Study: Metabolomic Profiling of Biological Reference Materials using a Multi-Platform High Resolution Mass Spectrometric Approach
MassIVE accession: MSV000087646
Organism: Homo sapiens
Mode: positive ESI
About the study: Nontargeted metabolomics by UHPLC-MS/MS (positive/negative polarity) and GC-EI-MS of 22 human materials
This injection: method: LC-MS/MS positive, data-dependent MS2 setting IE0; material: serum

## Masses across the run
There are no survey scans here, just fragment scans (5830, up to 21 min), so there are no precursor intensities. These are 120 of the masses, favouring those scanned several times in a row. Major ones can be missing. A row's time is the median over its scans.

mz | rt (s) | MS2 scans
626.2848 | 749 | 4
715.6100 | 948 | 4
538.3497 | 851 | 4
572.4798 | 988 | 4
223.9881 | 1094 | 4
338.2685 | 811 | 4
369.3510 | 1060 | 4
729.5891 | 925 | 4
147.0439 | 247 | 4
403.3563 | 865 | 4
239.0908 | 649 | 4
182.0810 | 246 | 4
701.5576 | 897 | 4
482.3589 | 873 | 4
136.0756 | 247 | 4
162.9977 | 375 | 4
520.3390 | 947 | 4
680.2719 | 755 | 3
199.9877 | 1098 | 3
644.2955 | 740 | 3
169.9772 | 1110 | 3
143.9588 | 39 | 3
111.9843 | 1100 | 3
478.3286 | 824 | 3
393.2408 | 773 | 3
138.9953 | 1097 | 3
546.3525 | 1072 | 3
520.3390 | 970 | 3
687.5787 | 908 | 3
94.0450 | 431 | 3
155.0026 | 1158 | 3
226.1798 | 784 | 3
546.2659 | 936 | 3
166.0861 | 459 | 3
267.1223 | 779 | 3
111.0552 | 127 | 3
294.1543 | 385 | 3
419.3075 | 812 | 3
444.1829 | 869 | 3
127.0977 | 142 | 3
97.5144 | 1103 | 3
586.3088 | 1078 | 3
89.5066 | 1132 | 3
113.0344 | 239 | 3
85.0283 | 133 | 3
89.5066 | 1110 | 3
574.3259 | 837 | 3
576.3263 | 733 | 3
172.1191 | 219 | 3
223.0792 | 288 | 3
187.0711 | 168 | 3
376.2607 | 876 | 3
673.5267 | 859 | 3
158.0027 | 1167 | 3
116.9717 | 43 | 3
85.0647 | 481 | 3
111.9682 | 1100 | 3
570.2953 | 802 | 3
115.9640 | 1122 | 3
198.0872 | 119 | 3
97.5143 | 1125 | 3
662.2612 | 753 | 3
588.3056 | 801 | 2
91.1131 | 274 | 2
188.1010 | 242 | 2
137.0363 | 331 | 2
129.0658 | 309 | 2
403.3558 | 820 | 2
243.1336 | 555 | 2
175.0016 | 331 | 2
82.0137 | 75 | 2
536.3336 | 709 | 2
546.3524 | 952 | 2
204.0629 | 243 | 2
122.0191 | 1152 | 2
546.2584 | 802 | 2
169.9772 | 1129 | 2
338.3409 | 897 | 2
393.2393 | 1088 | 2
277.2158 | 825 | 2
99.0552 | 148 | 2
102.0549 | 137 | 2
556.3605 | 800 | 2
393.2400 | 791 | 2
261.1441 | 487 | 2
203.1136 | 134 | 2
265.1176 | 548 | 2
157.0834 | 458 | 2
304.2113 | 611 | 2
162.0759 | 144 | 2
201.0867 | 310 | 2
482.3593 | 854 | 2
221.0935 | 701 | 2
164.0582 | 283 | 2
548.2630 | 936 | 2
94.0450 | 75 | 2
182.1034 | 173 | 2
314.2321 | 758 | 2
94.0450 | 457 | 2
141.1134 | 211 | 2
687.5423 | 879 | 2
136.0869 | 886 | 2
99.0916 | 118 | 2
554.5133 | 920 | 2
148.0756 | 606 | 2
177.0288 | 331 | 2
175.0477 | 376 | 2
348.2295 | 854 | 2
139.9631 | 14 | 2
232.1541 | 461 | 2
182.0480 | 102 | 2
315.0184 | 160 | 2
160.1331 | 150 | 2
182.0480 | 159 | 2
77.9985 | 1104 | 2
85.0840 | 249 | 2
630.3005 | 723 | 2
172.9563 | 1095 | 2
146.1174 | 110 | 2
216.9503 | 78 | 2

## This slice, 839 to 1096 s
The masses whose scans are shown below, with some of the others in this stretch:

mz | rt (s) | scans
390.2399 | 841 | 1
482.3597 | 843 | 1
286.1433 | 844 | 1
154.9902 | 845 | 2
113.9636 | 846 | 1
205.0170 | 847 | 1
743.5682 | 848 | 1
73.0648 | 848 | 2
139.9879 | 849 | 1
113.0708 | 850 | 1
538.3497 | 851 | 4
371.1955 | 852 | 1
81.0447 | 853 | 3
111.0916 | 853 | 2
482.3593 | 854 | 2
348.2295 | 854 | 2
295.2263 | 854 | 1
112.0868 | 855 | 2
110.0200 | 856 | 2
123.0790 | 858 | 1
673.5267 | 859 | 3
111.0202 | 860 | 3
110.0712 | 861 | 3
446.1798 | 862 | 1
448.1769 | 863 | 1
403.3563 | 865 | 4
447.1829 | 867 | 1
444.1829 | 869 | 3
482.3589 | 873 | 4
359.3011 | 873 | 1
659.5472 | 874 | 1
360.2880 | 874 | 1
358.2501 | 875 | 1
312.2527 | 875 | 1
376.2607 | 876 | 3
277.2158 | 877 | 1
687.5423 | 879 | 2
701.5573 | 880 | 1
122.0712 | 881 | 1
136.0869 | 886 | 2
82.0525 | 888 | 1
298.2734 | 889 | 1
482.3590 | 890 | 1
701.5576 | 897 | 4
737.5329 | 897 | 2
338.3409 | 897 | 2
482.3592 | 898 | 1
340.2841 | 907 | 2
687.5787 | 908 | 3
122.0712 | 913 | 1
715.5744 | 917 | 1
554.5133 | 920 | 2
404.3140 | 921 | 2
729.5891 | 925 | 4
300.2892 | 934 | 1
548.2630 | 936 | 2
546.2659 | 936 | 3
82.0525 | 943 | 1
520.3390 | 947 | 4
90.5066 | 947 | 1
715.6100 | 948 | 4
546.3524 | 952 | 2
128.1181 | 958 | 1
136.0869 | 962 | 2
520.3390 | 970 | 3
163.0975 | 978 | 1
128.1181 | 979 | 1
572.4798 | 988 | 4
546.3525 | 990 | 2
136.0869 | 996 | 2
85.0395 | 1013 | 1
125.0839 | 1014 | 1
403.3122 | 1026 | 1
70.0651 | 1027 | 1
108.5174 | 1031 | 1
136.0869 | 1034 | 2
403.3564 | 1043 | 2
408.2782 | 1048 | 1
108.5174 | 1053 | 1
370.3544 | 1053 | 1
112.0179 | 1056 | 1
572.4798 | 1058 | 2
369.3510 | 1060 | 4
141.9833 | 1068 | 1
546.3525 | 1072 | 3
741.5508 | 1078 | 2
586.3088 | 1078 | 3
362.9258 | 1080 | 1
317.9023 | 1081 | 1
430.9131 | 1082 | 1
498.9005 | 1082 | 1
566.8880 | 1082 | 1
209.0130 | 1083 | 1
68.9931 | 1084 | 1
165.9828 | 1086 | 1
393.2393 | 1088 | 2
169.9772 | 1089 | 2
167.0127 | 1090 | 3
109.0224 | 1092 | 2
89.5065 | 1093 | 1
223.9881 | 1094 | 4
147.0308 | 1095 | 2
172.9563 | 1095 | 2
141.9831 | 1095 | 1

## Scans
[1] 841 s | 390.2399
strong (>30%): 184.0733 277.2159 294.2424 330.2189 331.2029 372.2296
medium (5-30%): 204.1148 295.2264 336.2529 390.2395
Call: Precursor loses H2O to 372.2296, C2H4O2 to 330.2189. Formula candidates: C19H37NO5P+, score 0.52; C24H33NNaO2+, score 0.09. Top candidate: [M+H]+ of C19H36NO5P. Under C19H37NO5P+: peaks explained: 372.2296 C19H35NO4P+, 331.2029 C17H32O4P+, 330.2189 C17H33NO3P+, 294.2424 C18H32NO2+, 277.2159 C18H29O2+, 184.0733 C5H15NO4P+.

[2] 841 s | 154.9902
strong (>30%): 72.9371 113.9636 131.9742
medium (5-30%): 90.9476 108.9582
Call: Likely inorganic or metal-containing ion.

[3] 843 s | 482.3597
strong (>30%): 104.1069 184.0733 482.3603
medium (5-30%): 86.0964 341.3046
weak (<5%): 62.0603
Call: A weak lead: LPC O-16:0, C24H52NO6P, [M+H]+.
Peak assignments: 62.0603: C2H8NO+; 86.0964: C5H12N+; 104.1069: C5H14NO+; 184.0733: C5H15NO4P+; 341.3046: C21H41O3+; 482.3603: precursor

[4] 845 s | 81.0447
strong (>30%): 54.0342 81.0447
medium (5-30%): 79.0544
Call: Likely formula C4H4N2 ([M+H]+, ion C4H5N2+). A better scan would help confirm this.
Structure candidates for C4H4N2 [M+H]+, most likely first: Pyridazine, c1ccnnc1: 41%; Pyrimidine, c1cncnc1: 8%; Pyrazine, c1cnccn1: 6%; not listed: 45%
Peak assignments: 54.0342: C3H4N+; 81.0447: precursor

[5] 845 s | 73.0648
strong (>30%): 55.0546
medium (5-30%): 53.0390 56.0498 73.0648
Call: Likely formula C4H8O ([M+H]+, ion C4H9O+). Class: Organooxygen compounds.
Structure candidates for C4H8O [M+H]+, most likely first: 2-methylpropanal, CC(C)C=O: 29%; Butanone, CCC(C)=O: 16%; Butanal, CCCC=O: 14%; not listed: 41%
Peak assignments: 55.0546: C4H7+; 73.0648: precursor

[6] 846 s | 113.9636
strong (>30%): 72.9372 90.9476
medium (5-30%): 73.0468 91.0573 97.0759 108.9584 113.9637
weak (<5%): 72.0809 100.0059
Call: Reads as iron adduct ion (FeC2H4NO+).

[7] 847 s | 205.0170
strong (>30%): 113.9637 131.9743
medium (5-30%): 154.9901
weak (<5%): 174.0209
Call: Likely inorganic or metal-containing ion.

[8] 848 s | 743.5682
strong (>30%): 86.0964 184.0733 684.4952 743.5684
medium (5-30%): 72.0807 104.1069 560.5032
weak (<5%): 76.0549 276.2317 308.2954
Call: Precursor loses C3H9N to 684.4952. Formula candidates: C41H80N2O7P+, score 0.76. Top candidate: [M+H]+ of C41H79N2O7P. Under C41H80N2O7P+: peaks explained: 684.4952 C38H71NO7P+, 560.5032 C36H66NO3+, 308.2954 C20H38NO+, 276.2317 C18H30NO+, 184.0733 C5H15NO4P+, 104.1069 C5H14NO+, 86.0964 C5H12N+, 72.0807 C4H10N+.

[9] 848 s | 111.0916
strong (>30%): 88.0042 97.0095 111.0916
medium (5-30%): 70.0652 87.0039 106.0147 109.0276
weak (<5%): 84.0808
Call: The ion is C6H11N2+. A better scan would help confirm this. Much of the strong signal is not assigned to this ion.

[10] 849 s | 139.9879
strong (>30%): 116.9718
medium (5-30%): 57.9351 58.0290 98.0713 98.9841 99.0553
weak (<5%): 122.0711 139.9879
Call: Likely inorganic or metal-containing ion.

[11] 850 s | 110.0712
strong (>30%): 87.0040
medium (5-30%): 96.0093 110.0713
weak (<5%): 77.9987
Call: Ion formula probably C5H8N3+. A better scan would help confirm this. Much of the strong signal is not assigned to this ion.

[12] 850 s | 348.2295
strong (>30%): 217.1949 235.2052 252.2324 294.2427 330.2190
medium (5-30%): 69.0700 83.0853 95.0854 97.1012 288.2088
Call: Precursor loses H2O to 330.2190, C2H4O2 to 288.2088. Fragments with one fitting formula: 97.1012 C7H13+, 95.0854 C7H11+, 83.0853 C6H11+, 69.0700 C5H9+.

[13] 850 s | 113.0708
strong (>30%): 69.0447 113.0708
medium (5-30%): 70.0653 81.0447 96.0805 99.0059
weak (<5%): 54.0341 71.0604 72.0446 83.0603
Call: Likely formula C5H8N2O ([M+H]+, ion C5H9N2O+).
Peak assignments: 54.0341: C3H4N+; 69.0447: C3H5N2+; 70.0653: C4H8N+; 71.0604: C3H7N2+; 72.0446: C3H6NO+; 81.0447: C4H5N2+; 83.0603: C4H7N2+; 113.0708: precursor

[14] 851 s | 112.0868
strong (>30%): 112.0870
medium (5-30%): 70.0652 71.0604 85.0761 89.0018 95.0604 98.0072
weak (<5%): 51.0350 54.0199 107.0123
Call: The ion is C5H10N3+.

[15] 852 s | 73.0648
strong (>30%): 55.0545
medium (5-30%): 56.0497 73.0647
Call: Likely formula C4H8O ([M+H]+, ion C4H9O+). A better scan would help confirm this.
Structure candidates for C4H8O [M+H]+, most likely first: 2-methylpropanal, CC(C)C=O: 33%; Butanone, CCC(C)=O: 12%; Butanal, CCCC=O: 8%; not listed: 47%
Peak assignments: 55.0545: C4H7+; 73.0647: precursor

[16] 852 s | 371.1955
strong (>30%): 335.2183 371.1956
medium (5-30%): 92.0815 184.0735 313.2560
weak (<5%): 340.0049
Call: The ion is C18H33ClNaO4+. A better scan would help confirm this.
Peak assignments: 335.2183: C18H32NaO4+; 371.1956: precursor

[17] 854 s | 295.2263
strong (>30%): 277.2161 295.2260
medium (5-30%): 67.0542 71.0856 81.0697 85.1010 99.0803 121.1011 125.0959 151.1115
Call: Likely formula C18H30O3 ([M+H]+, ion C18H31O3+). Class: Fatty Acyls.
Peak assignments: 67.0542: C5H7+; 71.0856: C5H11+; 81.0697: C6H9+; 85.1010: C6H13+; 99.0803: C6H11O+; 121.1011: C9H13+; 125.0959: C8H13O+; 151.1115: C10H15O+; 277.2161: C18H29O2+; 295.2260: precursor

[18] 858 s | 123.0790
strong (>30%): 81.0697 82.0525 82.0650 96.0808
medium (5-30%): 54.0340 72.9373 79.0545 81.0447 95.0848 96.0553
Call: Precursor loses CO to 95.0848, C2H2O to 81.0697. Fragments with one fitting formula: 96.0553 C4H6N3+, 82.0650 C5H8N+, 81.0697 C6H9+, 81.0447 C4H5N2+, 79.0545 C6H7+, 54.0340 C3H4N+.

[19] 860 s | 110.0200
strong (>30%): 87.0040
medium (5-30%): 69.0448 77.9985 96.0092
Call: Likely inorganic or metal-containing ion. A better scan would help confirm this.

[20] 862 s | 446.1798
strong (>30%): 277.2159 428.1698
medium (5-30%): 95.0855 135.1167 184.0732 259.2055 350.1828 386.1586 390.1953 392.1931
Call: Ion formula probably C20H37Cl3NO3+. The selected precursor is its M+2 isotope peak.

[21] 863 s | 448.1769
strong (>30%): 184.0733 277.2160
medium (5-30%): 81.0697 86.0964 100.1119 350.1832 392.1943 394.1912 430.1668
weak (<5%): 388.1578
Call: Precursor loses H2O to 430.1668. Fragments with one fitting formula: 100.1119 C6H14N+, 86.0964 C5H12N+, 81.0697 C6H9+.

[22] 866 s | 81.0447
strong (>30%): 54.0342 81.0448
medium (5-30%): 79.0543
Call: Likely formula C4H4N2 ([M+H]+, ion C4H5N2+). A better scan would help confirm this.
Structure candidates, most likely first: Pyrimidine, c1cncnc1 as [M+H]+: 31%; 1H-imidazol-5-ylmethanol, OCc1cnc[nH]1 as [M+H-H2O]+: 6%; Pyrazine, c1cnccn1 as [M+H]+: 3%; not listed: 60%
Peak assignments: 54.0342: C3H4N+; 81.0448: precursor

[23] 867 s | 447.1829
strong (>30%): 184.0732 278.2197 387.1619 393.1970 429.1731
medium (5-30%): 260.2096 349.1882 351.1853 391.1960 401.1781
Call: Precursor loses H2O to 429.1731, CH2O2 to 401.1781, C2H4O2 to 387.1619.

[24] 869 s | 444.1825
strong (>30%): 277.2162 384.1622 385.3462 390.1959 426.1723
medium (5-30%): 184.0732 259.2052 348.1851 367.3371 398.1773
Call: Ion formula probably C20H37Cl3NO3+.
Peak assignments: 348.1851: C18H32Cl2NO+; 384.1622: C18H33Cl3NO+; 390.1959: C20H34Cl2NO2+; 398.1773: C19H35Cl3NO+; 426.1723: C20H35Cl3NO2+

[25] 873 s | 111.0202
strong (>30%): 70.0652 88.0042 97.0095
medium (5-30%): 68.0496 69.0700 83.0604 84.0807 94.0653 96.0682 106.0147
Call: Unknown.

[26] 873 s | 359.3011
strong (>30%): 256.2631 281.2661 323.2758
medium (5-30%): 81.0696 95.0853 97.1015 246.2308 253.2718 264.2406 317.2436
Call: Fragments with one fitting formula: 97.1015 C7H13+, 95.0853 C7H11+, 81.0696 C6H9+.

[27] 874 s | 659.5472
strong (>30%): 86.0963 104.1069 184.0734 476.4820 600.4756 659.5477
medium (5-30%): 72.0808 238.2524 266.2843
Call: Precursor loses C3H9N to 600.4756. Formula candidates: C37H76N2O5P+, score 0.76. Top candidate: [M+H]+ of C37H75N2O5P. Under C37H76N2O5P+: assigned product ions: 600.4756 C34H67NO5P+, 476.4820 C32H62NO+, 266.2843 C18H36N+, 238.2524 C16H32N+, 184.0734 C5H15NO4P+, 104.1069 C5H14NO+, 86.0963 C5H12N+, 72.0808 C4H10N+.

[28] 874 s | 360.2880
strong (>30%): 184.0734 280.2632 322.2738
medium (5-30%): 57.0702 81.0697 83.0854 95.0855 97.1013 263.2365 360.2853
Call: Fragments with one fitting formula: 97.1013 C7H13+, 95.0855 C7H11+, 83.0854 C6H11+, 81.0697 C6H9+, 57.0702 C4H9+.

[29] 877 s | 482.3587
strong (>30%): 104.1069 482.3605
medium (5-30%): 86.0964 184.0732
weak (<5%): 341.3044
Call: Likely the lipid LPC O-16:0 (C24H52NO6P, [M+H]+).
Peak assignments: 86.0964: C5H12N+; 104.1069: C5H14NO+; 184.0732: C5H15NO4P+; 341.3044: C21H41O3+; 482.3605: precursor

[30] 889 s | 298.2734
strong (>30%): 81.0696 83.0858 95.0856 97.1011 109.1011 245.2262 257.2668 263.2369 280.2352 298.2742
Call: The ion is C18H36NO2+.
Peak assignments: 81.0696: C6H9+; 83.0858: C6H11+; 95.0856: C7H11+; 97.1011: C7H13+; 109.1011: C8H13+; 245.2262: C18H29+; 263.2369: C18H31O+; 298.2742: precursor

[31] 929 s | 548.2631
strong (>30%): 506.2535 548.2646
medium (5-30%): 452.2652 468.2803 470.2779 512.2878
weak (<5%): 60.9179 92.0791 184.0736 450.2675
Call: Precursor loses HCl to 512.2878, C2H2O to 506.2535.

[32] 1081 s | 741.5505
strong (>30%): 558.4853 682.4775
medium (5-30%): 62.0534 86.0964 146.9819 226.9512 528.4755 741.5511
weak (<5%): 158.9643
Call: Likely the lipid SM 34:1;O3 (C39H79N2O7P, [M+Na]+).
Peak assignments: 86.0964: C5H12N+; 146.9819: C2H5NaO4P+; 528.4755: C33H63NNaO2+; 558.4853: C34H65NNaO3+; 682.4775: C36H70NNaO7P+; 741.5511: precursor

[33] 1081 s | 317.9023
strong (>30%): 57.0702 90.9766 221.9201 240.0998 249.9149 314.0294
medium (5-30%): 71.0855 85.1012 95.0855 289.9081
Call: Likely inorganic or metal-containing ion. A better scan would help confirm this.

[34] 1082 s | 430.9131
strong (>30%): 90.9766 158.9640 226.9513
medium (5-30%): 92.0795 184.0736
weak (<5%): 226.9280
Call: Likely salt cluster ion.

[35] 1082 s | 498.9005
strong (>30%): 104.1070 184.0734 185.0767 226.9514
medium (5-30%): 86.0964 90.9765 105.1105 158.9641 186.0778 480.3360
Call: Likely salt cluster ion. A better scan would help confirm this.

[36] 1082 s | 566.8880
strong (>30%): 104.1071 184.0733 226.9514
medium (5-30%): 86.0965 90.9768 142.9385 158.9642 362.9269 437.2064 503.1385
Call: Likely salt cluster ion. A better scan would help confirm this.

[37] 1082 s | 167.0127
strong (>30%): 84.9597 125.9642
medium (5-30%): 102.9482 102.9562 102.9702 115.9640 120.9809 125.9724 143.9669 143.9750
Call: Likely inorganic or metal-containing ion.

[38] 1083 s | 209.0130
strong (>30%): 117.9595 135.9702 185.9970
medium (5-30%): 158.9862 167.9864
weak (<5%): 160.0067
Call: Likely inorganic or metal-containing ion.

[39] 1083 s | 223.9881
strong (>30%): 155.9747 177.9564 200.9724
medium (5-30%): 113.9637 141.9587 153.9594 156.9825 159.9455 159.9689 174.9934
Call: Likely inorganic or metal-containing ion.

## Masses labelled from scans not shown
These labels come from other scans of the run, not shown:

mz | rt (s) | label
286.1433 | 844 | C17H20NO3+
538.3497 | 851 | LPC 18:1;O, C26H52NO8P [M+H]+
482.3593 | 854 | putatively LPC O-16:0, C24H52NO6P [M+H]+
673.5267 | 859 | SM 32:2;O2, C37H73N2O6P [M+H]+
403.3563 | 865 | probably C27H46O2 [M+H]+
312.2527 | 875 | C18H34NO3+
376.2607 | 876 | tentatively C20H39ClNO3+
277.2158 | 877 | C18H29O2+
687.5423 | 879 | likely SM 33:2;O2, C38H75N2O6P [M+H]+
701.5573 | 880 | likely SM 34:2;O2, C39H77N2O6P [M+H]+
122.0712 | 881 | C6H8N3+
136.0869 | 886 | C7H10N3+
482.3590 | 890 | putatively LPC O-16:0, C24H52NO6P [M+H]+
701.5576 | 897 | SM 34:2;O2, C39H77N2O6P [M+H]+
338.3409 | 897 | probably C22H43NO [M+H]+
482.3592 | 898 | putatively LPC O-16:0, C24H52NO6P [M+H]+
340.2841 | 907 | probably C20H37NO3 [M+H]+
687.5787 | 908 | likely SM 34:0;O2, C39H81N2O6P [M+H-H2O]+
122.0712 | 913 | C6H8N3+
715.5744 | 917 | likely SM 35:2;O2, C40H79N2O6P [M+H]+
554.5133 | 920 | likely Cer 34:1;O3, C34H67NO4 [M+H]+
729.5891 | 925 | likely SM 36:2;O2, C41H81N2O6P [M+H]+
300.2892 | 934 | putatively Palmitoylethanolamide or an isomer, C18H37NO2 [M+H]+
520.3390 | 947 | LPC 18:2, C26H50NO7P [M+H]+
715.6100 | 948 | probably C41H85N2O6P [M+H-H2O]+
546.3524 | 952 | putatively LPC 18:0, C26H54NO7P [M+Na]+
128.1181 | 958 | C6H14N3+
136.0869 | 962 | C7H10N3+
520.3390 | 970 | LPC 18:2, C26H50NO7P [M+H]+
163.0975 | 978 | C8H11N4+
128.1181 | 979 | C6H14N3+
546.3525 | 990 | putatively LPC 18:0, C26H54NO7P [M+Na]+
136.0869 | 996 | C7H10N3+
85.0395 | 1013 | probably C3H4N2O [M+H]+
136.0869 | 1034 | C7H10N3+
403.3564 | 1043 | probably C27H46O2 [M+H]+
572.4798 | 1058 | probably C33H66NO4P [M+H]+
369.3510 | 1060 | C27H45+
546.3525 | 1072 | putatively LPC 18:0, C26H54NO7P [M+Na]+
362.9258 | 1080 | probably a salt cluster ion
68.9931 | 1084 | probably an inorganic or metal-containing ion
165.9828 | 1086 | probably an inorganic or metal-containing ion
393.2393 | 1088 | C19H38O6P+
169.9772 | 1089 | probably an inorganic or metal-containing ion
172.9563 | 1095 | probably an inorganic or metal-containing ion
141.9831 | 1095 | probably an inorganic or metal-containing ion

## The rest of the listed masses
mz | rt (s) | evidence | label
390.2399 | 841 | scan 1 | unassigned
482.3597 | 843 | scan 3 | tentatively LPC O-16:0, C24H52NO6P [M+H]+
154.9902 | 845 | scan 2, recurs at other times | probably an inorganic or metal-containing ion (perhaps background, or a peak's tail)
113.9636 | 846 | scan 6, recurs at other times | probably an iron adduct ion (perhaps background, or a peak's tail)
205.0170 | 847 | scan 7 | probably an inorganic or metal-containing ion
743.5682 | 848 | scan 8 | unassigned
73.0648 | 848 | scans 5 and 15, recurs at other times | probably C4H8O [M+H]+ (perhaps background, or a peak's tail)
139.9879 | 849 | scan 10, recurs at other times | probably an inorganic or metal-containing ion (perhaps background, or a peak's tail)
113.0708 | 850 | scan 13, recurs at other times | probably C5H8N2O [M+H]+ (perhaps background, or a peak's tail)
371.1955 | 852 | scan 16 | probably C18H33ClNaO4+
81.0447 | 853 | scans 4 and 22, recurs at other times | probably C4H4N2 [M+H]+ (perhaps background, or a peak's tail)
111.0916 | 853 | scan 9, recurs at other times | probably C6H11N2+ (the spectrum may be mixed) (perhaps background, or a peak's tail)
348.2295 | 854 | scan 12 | unassigned
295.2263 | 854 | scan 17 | probably C18H30O3 [M+H]+
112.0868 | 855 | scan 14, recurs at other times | probably C5H10N3+ (perhaps background, or a peak's tail)
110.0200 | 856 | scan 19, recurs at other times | probably an inorganic or metal-containing ion (perhaps background, or a peak's tail)
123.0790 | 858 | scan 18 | unassigned
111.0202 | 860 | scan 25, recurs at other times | unassigned (perhaps background, or a peak's tail)
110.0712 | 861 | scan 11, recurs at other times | tentatively C5H8N3+ (the spectrum may be mixed) (perhaps background, or a peak's tail)
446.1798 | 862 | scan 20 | perhaps an isotope peak of C20H37Cl3NO3+
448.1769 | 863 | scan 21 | unassigned
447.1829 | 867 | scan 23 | unassigned
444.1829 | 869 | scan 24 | tentatively C20H37Cl3NO3+
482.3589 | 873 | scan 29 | likely LPC O-16:0, C24H52NO6P [M+H]+
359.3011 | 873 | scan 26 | unassigned
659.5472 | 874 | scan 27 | unassigned
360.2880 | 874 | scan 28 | unassigned
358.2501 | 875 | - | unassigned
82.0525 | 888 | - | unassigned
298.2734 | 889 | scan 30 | C18H36NO2+
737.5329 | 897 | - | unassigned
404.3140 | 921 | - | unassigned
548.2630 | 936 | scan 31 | unassigned
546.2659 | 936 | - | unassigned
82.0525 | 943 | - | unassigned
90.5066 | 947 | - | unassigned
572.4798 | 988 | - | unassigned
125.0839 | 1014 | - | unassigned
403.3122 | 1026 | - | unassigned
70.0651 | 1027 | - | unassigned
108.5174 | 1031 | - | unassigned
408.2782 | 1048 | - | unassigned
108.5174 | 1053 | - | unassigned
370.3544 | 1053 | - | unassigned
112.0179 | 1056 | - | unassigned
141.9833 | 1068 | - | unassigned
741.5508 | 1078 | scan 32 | likely SM 34:1;O3, C39H79N2O7P [M+Na]+
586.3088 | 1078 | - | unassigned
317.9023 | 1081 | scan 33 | probably an inorganic or metal-containing ion
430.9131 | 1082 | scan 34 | probably a salt cluster ion
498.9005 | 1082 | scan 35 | probably a salt cluster ion
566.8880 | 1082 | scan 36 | probably a salt cluster ion
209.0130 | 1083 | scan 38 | probably an inorganic or metal-containing ion
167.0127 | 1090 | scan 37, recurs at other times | probably an inorganic or metal-containing ion (perhaps background, or a peak's tail)
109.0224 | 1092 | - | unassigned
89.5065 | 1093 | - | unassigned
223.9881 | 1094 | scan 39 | probably an inorganic or metal-containing ion
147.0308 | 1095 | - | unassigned